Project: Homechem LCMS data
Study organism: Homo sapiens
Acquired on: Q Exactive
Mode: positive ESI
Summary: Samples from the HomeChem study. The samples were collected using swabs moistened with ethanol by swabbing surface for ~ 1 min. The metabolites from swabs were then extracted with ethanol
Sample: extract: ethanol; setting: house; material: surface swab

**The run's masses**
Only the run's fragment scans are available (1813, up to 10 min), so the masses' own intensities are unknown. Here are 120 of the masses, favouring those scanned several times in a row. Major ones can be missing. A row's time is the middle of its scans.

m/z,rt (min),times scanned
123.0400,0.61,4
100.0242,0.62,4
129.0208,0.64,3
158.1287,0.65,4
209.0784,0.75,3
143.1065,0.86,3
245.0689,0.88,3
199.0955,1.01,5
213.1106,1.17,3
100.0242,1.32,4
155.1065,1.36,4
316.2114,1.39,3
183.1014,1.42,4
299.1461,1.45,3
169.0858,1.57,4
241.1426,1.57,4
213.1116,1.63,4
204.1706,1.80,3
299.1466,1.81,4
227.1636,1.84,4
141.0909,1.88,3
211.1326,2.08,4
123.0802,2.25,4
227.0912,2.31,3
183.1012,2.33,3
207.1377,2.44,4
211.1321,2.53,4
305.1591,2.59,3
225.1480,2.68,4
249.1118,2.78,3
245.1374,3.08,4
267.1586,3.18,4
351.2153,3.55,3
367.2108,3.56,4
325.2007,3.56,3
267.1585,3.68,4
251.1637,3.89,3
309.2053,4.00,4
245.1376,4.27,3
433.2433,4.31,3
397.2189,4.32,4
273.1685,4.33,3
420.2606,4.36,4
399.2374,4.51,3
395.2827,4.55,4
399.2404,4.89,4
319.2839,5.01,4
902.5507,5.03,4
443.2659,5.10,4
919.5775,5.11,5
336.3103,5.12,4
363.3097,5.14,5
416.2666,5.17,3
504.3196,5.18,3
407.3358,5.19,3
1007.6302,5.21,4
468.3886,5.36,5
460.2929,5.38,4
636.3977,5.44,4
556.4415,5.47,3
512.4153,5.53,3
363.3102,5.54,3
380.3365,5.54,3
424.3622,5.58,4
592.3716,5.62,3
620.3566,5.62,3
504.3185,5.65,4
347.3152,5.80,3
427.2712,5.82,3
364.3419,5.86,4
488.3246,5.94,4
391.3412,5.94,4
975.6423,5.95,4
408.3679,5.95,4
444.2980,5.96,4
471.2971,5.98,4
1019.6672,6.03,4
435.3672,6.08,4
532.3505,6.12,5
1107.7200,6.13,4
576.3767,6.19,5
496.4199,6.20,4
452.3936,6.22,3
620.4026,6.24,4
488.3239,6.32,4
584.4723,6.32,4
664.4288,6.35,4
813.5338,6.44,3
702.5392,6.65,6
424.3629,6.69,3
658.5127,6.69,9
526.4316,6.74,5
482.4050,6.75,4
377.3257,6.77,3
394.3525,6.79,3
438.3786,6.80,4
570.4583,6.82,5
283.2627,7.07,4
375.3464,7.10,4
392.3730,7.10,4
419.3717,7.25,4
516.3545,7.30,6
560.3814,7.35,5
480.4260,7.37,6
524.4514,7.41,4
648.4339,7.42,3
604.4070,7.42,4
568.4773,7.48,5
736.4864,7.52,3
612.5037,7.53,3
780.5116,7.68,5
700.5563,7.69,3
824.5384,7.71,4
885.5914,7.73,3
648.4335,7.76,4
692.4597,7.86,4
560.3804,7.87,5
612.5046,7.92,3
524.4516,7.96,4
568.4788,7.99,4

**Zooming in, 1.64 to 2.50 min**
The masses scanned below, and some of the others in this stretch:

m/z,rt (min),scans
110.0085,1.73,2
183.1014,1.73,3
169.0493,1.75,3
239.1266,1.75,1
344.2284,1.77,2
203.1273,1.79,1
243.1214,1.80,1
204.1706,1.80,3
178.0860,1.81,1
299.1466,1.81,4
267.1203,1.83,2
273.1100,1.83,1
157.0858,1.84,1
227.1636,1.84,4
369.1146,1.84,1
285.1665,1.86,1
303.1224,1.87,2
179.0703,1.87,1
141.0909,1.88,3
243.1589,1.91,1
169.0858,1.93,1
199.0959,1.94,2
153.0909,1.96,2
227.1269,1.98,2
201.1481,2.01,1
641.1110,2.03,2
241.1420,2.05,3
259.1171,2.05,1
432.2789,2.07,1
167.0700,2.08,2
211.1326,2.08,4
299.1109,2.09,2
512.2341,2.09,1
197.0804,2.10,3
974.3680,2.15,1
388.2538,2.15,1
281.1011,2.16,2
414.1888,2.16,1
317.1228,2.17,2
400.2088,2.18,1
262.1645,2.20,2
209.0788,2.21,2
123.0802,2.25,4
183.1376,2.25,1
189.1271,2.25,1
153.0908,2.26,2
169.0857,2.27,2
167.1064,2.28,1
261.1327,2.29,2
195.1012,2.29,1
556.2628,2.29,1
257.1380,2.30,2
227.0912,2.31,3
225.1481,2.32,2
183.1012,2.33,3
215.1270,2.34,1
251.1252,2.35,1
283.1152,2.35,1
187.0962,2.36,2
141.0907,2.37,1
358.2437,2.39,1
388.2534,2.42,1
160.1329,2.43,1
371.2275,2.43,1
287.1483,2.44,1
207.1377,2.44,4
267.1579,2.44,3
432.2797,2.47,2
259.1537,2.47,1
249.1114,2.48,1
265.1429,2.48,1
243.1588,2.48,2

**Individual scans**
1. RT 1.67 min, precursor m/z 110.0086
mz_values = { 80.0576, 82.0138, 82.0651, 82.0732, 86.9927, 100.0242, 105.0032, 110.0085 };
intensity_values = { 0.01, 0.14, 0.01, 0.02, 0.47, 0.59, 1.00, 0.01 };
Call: Probably not a sample metabolite as such: magnesium adduct ion, MgC3H4NO2+.

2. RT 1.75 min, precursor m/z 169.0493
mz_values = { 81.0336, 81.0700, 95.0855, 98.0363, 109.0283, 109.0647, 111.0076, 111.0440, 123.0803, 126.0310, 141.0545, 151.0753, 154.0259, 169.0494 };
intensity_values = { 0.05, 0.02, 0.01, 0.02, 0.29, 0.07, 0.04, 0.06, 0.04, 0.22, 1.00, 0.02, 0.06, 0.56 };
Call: Composition C8H9O4+; not identified further.
Assigned peaks: 169.0494: precursor; 141.0545: C7H9O3+; 126.0310: C6H6O3+•; 111.0440: C6H7O2+; 111.0076: C5H3O3+; 109.0283: C6H5O2+; 81.0336: C5H5O+

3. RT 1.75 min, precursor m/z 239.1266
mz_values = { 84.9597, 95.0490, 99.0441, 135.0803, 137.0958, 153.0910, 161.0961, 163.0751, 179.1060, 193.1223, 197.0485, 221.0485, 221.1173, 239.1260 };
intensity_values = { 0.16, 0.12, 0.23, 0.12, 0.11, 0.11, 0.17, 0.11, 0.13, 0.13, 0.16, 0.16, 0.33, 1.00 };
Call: Best ion formula, uncertain: C13H19O4+.
Assigned peaks: 239.1260: precursor; 221.1173: C13H17O3+; 193.1223: C12H17O2+; 179.1060: C11H15O2+; 163.0751: C10H11O2+; 161.0961: C11H13O+; 153.0910: C9H13O2+; 137.0958: C9H13O+; 135.0803: C9H11O+; 99.0441: C5H7O2+; 95.0490: C6H7O+

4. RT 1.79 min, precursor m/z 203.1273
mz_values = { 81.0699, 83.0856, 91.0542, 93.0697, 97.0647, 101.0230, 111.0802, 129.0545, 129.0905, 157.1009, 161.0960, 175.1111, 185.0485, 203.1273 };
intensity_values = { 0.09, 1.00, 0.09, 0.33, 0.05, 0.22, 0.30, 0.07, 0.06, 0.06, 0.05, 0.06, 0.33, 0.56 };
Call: Composition C10H19O4+; not identified further.
Assigned peaks: 203.1273: precursor; 129.0905: C7H13O2+; 129.0545: C6H9O3+; 111.0802: C7H11O+; 101.0230: C4H5O3+; 97.0647: C6H9O+; 93.0697: C7H9+; 91.0542: C7H7+; 83.0856: C6H11+; 81.0699: C6H9+

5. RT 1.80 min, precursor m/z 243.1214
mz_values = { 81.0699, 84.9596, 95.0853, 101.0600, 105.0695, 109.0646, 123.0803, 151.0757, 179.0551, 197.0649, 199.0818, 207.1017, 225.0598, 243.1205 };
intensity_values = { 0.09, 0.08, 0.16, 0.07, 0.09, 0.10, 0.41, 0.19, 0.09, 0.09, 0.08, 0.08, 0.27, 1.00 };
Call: [M+Na]+ of C11H16N4O; best candidate, uncertain: Lidamidine, CNC(=N)NC(=O)Nc1c(C)cccc1C.

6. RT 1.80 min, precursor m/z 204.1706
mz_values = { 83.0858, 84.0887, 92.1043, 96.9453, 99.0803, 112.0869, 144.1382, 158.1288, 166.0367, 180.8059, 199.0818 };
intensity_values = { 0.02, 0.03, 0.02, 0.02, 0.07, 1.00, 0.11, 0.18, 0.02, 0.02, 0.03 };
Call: Best ion formula, uncertain: C9H22N3O2+.
Candidates for C9H21N3O2 [M+H]+, with the chance of each: 2-(4,4-diethoxybutyl)guanidine, CCOC(CCCN=C(N)N)OCC (0.42); none of these (0.58)
Assigned peaks: 158.1288: C7H16N3O+; 144.1382: C8H18NO+; 112.0869: C5H10N3+; 99.0803: C6H11O+

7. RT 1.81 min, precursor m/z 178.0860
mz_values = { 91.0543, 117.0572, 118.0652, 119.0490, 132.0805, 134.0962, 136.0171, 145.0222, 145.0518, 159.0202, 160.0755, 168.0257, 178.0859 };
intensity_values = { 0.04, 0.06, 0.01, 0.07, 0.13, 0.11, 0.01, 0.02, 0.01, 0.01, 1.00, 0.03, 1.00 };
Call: Ion C10H12NO2+, likely [M+H]+ of C10H11NO2; structure open.
Candidates for C10H11NO2 [M+H]+, with the chance of each: CN1CC23CC1C=CC2=CC(=O)O3 (0.07); 3-(methylaminomethyl)-3H-2-benzofuran-1-one, CNCC1OC(=O)c2ccccc21 (0.06); none of these (0.87)
Assigned peaks: 178.0859: precursor; 160.0755: C10H10NO+; 134.0962: C9H12N+; 132.0805: C9H10N+; 119.0490: C8H7O+

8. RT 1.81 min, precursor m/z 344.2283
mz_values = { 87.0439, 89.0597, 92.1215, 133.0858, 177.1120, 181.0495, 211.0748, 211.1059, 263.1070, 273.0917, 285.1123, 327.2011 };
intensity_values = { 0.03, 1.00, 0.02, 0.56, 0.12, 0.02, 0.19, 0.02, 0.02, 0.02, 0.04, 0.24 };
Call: [M+NH4]+ of C14H30O8: heptaethylene glycol, OCCOCCOCCOCCOCCOCCOCCO.
Candidates for C14H30O8 [M+NH4]+, with the chance of each: heptaethylene glycol, OCCOCCOCCOCCOCCOCCOCCO (0.94); none of these (0.06)
Assigned peaks: 327.2011: C14H31O8+; 177.1120: C8H17O4+; 133.0858: C6H13O3+; 89.0597: C4H9O2+

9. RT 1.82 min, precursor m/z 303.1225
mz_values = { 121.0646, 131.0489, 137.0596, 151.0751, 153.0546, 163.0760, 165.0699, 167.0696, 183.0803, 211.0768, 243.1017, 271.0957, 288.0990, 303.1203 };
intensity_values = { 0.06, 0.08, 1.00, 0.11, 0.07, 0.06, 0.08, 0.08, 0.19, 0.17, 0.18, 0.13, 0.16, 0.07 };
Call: Composition C17H19O5+; not identified further.
Candidates for C17H18O5 [M+H]+, with the chance of each: COc1cc(C2Oc3cc(OC)c(O)cc3C2C)ccc1O (0.09); Griffithane D, COC1=CC(=O)C(CCCc2ccc(O)c(OC)c2)=CC1=O (0.08); COC1=CC(=O)C(C(C)Cc2ccc(OC)c(O)c2)=CC1=O (0.05); none of these (0.78)
Assigned peaks: 303.1203: precursor; 288.0990: C16H16O5+•; 271.0957: C16H15O4+; 243.1017: C15H15O3+; 183.0803: C13H11O+; 167.0696: C9H11O3+; 165.0699: C13H9+; 163.0760: C10H11O2+; 153.0546: C8H9O3+; 151.0751: C9H11O2+; 137.0596: C8H9O2+; 131.0489: C9H7O+; 121.0646: C8H9O+

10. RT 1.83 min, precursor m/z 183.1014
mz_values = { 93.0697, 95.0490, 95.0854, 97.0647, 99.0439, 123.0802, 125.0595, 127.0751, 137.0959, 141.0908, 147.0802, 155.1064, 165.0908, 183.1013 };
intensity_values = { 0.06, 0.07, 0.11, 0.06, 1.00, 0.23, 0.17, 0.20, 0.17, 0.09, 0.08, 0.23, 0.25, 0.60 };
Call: Composition C10H15O3+; not identified further.
Assigned peaks: 183.1013: precursor; 165.0908: C10H13O2+; 155.1064: C9H15O2+; 147.0802: C10H11O+; 141.0908: C8H13O2+; 137.0959: C9H13O+; 127.0751: C7H11O2+; 125.0595: C7H9O2+; 123.0802: C8H11O+; 99.0439: C5H7O2+; 97.0647: C6H9O+; 95.0854: C7H11+; 95.0490: C6H7O+; 93.0697: C7H9+

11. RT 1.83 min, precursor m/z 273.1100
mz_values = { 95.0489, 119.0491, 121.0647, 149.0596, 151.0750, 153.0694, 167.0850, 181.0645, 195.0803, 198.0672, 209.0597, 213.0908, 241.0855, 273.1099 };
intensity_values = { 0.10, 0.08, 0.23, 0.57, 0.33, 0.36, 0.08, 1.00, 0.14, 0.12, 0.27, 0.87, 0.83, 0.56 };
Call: Tentative formulas, best first: C11H18ClN4O2+, score 0.09. Fragments with one fitting formula: 121.0647 C8H9O+, 95.0489 C6H7O+.

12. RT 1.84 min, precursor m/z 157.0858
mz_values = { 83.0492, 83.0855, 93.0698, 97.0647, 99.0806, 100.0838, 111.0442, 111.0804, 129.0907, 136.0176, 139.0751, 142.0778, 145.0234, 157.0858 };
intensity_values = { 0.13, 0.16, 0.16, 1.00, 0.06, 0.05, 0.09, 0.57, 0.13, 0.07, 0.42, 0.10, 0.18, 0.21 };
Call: Composition C8H13O3+; not identified further. A better scan would help confirm this.
Assigned peaks: 157.0858: precursor; 139.0751: C8H11O2+; 129.0907: C7H13O2+; 111.0804: C7H11O+; 111.0442: C6H7O2+; 99.0806: C6H11O+; 97.0647: C6H9O+; 93.0698: C7H9+; 83.0855: C6H11+; 83.0492: C5H7O+

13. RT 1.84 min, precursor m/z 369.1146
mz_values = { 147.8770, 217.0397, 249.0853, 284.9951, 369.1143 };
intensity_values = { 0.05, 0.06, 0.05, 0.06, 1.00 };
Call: Best ion formula, uncertain: C15H22NaO9+. A better scan would help confirm this.

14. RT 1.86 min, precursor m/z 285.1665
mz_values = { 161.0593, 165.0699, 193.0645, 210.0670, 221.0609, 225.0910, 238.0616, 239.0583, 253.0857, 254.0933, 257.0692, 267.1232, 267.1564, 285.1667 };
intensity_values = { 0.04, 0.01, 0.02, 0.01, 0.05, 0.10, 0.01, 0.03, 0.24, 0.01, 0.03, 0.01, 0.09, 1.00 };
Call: Precursor loses H2O to 267.1564.

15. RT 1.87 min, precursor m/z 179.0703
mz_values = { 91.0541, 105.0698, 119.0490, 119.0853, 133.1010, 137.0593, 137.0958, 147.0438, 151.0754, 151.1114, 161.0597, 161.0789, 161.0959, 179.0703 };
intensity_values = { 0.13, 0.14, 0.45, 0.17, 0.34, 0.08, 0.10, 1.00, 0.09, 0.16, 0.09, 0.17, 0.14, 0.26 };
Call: Tentatively Methyl 4-hydroxycinnamate, COC(=O)C=Cc1ccc(O)cc1 or a related isomer (C10H10O3, [M+H]+).
Candidates for C10H10O3 [M+H]+, with the chance of each: Methyl 4-hydroxycinnamate, COC(=O)C=Cc1ccc(O)cc1 (0.34); Coniferyl aldehyde, COc1cc(C=CC=O)ccc1O (0.07); none of these (0.59)
Assigned peaks: 179.0703: precursor; 161.0597: C10H9O2+; 151.0754: C9H11O2+; 147.0438: C9H7O2+; 137.0593: C8H9O2+; 119.0490: C8H7O+; 105.0698: C8H9+; 91.0541: C7H7+

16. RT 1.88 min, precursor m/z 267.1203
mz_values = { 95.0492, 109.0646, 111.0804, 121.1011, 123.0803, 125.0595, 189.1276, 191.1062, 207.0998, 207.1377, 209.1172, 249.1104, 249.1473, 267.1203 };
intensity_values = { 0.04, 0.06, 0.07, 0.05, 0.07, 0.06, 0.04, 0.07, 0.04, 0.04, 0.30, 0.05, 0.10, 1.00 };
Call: Ion C12H20NaO5+, likely [M+Na]+ of C12H20O5; structure open.
Assigned peaks: 267.1203: precursor; 209.1172: C12H17O3+; 207.0998: C10H16NaO3+; 191.1062: C12H15O2+; 125.0595: C7H9O2+; 123.0803: C8H11O+; 121.1011: C9H13+; 111.0804: C7H11O+; 109.0646: C7H9O+; 95.0492: C6H7O+

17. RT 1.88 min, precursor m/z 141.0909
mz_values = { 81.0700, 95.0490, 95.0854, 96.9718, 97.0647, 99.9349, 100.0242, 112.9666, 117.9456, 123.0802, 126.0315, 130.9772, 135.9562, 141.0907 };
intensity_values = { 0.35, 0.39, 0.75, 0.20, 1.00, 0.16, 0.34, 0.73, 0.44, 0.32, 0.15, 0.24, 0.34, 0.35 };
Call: Ion C8H13O2+, likely [M+H]+ of C8H12O2; structure open.
Assigned peaks: 141.0907: precursor; 123.0802: C8H11O+; 97.0647: C6H9O+; 95.0854: C7H11+; 95.0490: C6H7O+; 81.0700: C6H9+

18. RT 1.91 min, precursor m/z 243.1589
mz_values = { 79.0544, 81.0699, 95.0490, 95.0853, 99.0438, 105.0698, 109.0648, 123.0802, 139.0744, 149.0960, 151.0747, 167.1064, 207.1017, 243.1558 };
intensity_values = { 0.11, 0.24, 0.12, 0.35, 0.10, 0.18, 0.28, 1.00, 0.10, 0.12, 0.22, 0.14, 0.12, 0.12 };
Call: Ion C13H23O4+, likely [M+H]+ of C13H22O4; structure open.
Assigned peaks: 167.1064: C10H15O2+; 149.0960: C10H13O+; 139.0744: C8H11O2+; 123.0802: C8H11O+; 109.0648: C7H9O+; 105.0698: C8H9+; 99.0438: C5H7O2+; 95.0853: C7H11+; 95.0490: C6H7O+; 81.0699: C6H9+; 79.0544: C6H7+

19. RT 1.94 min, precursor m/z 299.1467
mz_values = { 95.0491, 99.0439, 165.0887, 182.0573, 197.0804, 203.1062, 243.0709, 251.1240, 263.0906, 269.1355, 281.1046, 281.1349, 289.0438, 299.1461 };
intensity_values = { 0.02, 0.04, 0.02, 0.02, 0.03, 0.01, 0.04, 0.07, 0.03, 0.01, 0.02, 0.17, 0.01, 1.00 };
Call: Ion C13H24NaO6+, likely [M+Na]+ of C13H24O6; structure open. A better scan would help confirm this.
Assigned peaks: 299.1461: precursor; 281.1349: C13H22NaO5+; 269.1355: C12H22NaO5+; 251.1240: C12H20NaO4+; 203.1062: C13H15O2+; 197.0804: C10H13O4+; 165.0887: C8H14NaO2+; 99.0439: C5H7O2+; 95.0491: C6H7O+

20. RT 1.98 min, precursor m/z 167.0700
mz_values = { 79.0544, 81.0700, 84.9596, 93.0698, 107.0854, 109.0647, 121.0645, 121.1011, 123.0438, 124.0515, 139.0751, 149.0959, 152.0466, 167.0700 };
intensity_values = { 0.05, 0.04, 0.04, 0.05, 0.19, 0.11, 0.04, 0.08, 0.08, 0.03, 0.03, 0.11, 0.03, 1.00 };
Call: Ion C9H11O3+, likely [M+H]+ of C9H10O3; structure open.
Assigned peaks: 167.0700: precursor; 152.0466: C8H8O3+•; 139.0751: C8H11O2+; 124.0515: C7H8O2+•; 123.0438: C7H7O2+; 121.0645: C8H9O+; 109.0647: C7H9O+; 93.0698: C7H9+; 81.0700: C6H9+; 79.0544: C6H7+

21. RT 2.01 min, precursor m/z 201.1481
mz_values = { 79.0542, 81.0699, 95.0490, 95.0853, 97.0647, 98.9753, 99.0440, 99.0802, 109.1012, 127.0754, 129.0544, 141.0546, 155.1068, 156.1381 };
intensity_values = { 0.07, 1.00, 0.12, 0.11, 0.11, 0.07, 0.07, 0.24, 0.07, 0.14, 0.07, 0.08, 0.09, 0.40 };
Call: Ion C11H21O3+, likely [M+H]+ of C11H20O3; structure open.
Assigned peaks: 155.1068: C9H15O2+; 129.0544: C6H9O3+; 127.0754: C7H11O2+; 109.1012: C8H13+; 99.0802: C6H11O+; 99.0440: C5H7O2+; 97.0647: C6H9O+; 95.0853: C7H11+; 95.0490: C6H7O+; 81.0699: C6H9+; 79.0542: C6H7+

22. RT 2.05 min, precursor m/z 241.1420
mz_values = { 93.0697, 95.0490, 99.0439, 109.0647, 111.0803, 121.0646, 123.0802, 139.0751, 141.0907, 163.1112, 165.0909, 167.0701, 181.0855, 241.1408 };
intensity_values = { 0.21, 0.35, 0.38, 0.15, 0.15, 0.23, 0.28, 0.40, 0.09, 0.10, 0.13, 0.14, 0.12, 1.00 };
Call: Fragments with one fitting formula: 165.0909 C10H13O2+, 163.1112 C11H15O+, 141.0907 C8H13O2+, 123.0802 C8H11O+, 121.0646 C8H9O+, 111.0803 C7H11O+, 109.0647 C7H9O+, 99.0439 C5H7O2+, 95.0490 C6H7O+, 93.0697 C7H9+.

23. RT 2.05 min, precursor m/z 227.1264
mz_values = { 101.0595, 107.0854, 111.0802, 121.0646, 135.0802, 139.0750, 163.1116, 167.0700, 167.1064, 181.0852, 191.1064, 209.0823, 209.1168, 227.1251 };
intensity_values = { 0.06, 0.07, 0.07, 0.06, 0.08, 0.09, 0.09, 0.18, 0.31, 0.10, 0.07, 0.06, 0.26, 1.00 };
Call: Precursor loses H2O to 209.1168, C2H6O to 181.0852, C2H4O2 to 167.1064, CH2O2 + H2O to 163.1116. Fragments with one fitting formula: 163.1116 C11H15O+, 135.0802 C9H11O+, 121.0646 C8H9O+, 111.0802 C7H11O+, 107.0854 C8H11+, 101.0595 C5H9O2+.

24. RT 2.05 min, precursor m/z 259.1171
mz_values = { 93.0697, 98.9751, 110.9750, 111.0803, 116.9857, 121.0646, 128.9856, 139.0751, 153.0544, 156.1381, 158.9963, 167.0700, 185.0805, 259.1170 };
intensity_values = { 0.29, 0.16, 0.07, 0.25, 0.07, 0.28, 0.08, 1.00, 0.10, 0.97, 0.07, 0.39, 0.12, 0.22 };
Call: Best ion formula, uncertain: C12H19O6+.
Assigned peaks: 259.1170: precursor; 185.0805: C9H13O4+; 167.0700: C9H11O3+; 153.0544: C8H9O3+; 139.0751: C8H11O2+; 121.0646: C8H9O+; 111.0803: C7H11O+; 93.0697: C7H9+

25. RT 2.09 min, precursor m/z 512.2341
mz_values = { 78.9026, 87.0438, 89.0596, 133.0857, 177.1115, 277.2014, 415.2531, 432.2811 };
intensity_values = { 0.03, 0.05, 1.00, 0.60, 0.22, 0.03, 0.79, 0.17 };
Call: Likely O=S(=O)(O)OCCOCCOCCOCCOCCOCCOCCOCCOCCO (C18H38O13S, [M+NH4]+). Likely class: Organic sulfuric acids and derivatives.
Candidates for C18H38O13S [M+NH4]+, with the chance of each: O=S(=O)(O)OCCOCCOCCOCCOCCOCCOCCOCCOCCO (0.72); none of these (0.28)
Assigned peaks: 415.2531: C18H39O10+; 177.1115: C8H17O4+; 133.0857: C6H13O3+; 89.0596: C4H9O2+; 87.0438: C4H7O2+

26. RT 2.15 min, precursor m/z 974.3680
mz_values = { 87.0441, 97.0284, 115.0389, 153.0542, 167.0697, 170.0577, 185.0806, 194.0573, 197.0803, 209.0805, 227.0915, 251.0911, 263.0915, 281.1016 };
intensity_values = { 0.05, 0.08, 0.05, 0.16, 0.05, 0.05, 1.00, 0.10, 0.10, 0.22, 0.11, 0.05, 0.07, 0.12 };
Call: Best ion formula, uncertain: C40H64NO26+.
Assigned peaks: 281.1016: C14H17O6+; 263.0915: C14H15O5+; 251.0911: C13H15O5+; 227.0915: C11H15O5+; 209.0805: C11H13O4+; 197.0803: C10H13O4+; 185.0806: C9H13O4+; 167.0697: C9H11O3+; 153.0542: C8H9O3+; 115.0389: C5H7O3+; 97.0284: C5H5O2+; 87.0441: C4H7O2+

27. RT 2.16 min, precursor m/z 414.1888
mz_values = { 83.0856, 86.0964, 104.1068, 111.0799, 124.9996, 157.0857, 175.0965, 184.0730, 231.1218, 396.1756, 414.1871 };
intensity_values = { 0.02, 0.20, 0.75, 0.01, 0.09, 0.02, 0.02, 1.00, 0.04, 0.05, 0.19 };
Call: A weak lead: LPC 8:1;O2, C16H32NO9P, [M+H]+.
Assigned peaks: 414.1871: precursor; 184.0730: C5H15NO4P+; 124.9996: C2H6O4P+; 104.1068: C5H14NO+; 86.0964: C5H12N+

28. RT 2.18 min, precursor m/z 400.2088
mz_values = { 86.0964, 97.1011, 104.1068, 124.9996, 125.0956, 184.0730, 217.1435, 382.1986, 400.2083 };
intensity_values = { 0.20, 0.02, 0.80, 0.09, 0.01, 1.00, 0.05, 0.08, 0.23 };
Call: A weak lead: LPC 8:0;O, C16H34NO8P, [M+H]+.
Assigned peaks: 400.2083: precursor; 382.1986: C16H33NO7P+; 217.1435: C11H21O4+; 184.0730: C5H15NO4P+; 124.9996: C2H6O4P+; 104.1068: C5H14NO+; 86.0964: C5H12N+

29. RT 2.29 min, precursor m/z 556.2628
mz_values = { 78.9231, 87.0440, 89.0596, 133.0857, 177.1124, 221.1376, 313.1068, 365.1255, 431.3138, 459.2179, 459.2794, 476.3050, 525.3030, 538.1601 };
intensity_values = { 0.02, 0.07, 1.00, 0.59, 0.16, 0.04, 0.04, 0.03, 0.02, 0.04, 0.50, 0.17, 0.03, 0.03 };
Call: [M+NH4]+ of C20H42O14S; best candidate, uncertain: O=S(=O)(O)OCCOCCOCCOCCOCCOCCOCCOCCOCCOCCO. Likely class: Organic sulfuric acids and derivatives.
Candidates for C20H42O14S [M+NH4]+, with the chance of each: O=S(=O)(O)OCCOCCOCCOCCOCCOCCOCCOCCOCCOCCO (0.64); none of these (0.36)
Assigned peaks: 459.2794: C20H43O11+; 177.1124: C8H17O4+; 133.0857: C6H13O3+; 89.0596: C4H9O2+; 87.0440: C4H7O2+

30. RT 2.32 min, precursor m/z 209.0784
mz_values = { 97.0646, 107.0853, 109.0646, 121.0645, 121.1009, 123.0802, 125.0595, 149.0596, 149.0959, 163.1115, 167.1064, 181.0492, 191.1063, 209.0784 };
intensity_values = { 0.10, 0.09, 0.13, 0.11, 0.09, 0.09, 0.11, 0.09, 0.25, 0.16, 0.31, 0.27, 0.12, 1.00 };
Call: Fragments with one fitting formula: 125.0595 C7H9O2+, 123.0802 C8H11O+, 109.0646 C7H9O+, 107.0853 C8H11+, 97.0646 C6H9O+.

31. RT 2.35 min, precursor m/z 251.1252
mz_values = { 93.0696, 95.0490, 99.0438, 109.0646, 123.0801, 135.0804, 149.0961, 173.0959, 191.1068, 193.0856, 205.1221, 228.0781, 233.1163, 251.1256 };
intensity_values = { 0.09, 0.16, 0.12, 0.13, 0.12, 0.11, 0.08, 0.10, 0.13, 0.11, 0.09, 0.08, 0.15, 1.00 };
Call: Ion C12H20NaO4+, likely [M+Na]+ of C12H20O4; structure open. A better scan would help confirm this.
Assigned peaks: 251.1256: precursor; 191.1068: C12H15O2+; 173.0959: C12H13O+; 149.0961: C10H13O+; 135.0804: C9H11O+; 123.0801: C8H11O+; 109.0646: C7H9O+; 99.0438: C5H7O2+; 95.0490: C6H7O+; 93.0696: C7H9+

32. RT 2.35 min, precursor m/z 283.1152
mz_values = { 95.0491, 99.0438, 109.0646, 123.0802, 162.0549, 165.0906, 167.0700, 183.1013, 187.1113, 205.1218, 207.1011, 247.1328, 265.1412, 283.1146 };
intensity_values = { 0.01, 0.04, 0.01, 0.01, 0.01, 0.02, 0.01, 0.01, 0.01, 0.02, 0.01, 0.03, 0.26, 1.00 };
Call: Composition C12H20NaO6+; not identified further. A better scan would help confirm this.

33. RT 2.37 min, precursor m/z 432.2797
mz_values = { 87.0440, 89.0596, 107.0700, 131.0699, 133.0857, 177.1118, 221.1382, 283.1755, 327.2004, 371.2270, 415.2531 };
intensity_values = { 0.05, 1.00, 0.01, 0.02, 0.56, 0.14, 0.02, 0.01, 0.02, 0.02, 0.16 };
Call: Likely Nonaethylene glycol, OCCOCCOCCOCCOCCOCCOCCOCCOCCO (C18H38O10, [M+NH4]+). Likely class: Organooxygen compounds.
Candidates for C18H38O10 [M+NH4]+, with the chance of each: Nonaethylene glycol, OCCOCCOCCOCCOCCOCCOCCOCCOCCO (0.88); none of these (0.12)
Assigned peaks: 415.2531: C18H39O10+; 177.1118: C8H17O4+; 133.0857: C6H13O3+; 89.0596: C4H9O2+; 87.0440: C4H7O2+

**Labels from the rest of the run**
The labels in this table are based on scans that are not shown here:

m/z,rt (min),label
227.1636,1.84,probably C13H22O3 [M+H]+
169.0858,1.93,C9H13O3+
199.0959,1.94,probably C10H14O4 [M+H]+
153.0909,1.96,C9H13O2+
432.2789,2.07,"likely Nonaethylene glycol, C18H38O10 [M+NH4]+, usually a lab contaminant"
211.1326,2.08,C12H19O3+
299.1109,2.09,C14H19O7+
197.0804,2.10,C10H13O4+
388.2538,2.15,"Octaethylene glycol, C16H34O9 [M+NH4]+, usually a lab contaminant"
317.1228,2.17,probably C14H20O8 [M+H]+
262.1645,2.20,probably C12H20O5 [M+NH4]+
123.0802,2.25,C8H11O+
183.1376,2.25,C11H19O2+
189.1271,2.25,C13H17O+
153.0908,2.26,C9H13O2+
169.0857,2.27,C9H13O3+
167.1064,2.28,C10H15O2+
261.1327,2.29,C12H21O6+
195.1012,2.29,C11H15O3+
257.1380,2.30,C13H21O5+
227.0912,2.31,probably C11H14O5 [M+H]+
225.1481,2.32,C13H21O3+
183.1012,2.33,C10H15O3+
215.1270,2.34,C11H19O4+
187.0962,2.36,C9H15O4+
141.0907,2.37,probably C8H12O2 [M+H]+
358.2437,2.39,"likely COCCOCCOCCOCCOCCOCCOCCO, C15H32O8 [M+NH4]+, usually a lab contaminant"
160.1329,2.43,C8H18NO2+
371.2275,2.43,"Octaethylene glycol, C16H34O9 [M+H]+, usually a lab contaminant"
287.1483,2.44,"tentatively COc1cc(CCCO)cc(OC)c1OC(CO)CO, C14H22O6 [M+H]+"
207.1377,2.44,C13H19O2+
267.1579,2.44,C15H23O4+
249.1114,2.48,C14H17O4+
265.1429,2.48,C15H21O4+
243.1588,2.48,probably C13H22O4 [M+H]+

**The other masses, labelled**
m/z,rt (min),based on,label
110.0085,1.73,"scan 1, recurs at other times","probably a magnesium adduct ion (perhaps background, or a peak's tail)"
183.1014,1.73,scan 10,C10H15O3+
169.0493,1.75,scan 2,C8H9O4+
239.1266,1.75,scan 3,tentatively C13H19O4+
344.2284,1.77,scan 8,"heptaethylene glycol, C14H30O8 [M+NH4]+, usually a lab contaminant"
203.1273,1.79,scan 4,C10H19O4+
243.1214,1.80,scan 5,"tentatively Lidamidine, C11H16N4O [M+Na]+"
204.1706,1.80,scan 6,tentatively C9H22N3O2+
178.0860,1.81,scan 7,probably C10H11NO2 [M+H]+
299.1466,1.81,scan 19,probably C13H24O6 [M+Na]+
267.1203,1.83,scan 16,probably C12H20O5 [M+Na]+
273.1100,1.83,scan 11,unlabelled
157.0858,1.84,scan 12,probably C8H13O3+
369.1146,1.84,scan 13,tentatively C15H22NaO9+
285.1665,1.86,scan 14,unlabelled
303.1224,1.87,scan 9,C17H19O5+
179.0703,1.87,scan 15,"tentatively Methyl 4-hydroxycinnamate or an isomer, C10H10O3 [M+H]+"
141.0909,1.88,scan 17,probably C8H12O2 [M+H]+
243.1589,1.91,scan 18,probably C13H22O4 [M+H]+
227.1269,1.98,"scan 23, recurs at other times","unlabelled (perhaps background, or a peak's tail)"
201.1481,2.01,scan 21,probably C11H20O3 [M+H]+
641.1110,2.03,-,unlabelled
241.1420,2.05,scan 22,unlabelled
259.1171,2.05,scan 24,tentatively C12H19O6+
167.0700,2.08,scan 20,probably C9H10O3 [M+H]+
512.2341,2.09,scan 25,"likely O=S(=O)(O)OCCOCCOCCOCCOCCOCCOCCOCCOCCO, C18H38O13S [M+NH4]+, usually a lab contaminant"
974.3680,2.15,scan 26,tentatively C40H64NO26+
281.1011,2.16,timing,probably [M+H-2H2O]+ of the molecule that gives 317.1228 (C14H20O8)
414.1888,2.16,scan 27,"tentatively LPC 8:1;O2, C16H32NO9P [M+H]+"
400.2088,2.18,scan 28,"tentatively LPC 8:0;O, C16H34NO8P [M+H]+"
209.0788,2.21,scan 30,unlabelled
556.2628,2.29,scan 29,"tentatively O=S(=O)(O)OCCOCCOCCOCCOCCOCCOCCOCCOCCOCCO, C20H42O14S [M+NH4]+, usually a lab contaminant"
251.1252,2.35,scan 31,probably C12H20O4 [M+Na]+
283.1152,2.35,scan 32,probably C12H20NaO6+
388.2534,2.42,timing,"probably [M+NH4]+ of the molecule that gives 371.2275 (Octaethylene glycol), usually a lab contaminant"
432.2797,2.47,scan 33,"likely Nonaethylene glycol, C18H38O10 [M+NH4]+, usually a lab contaminant"
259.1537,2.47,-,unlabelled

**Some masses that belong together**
- At 2.17 min, 2 masses probably come from one molecule, C14H20O8: 317.1228 [M+H]+ and 281.1011 [M+H-2H2O]+.
- At 2.43 min, 2 masses probably come from one molecule, Octaethylene glycol (C16H34O9), usually a lab contaminant: 371.2275 [M+H]+ and 388.2534 [M+NH4]+.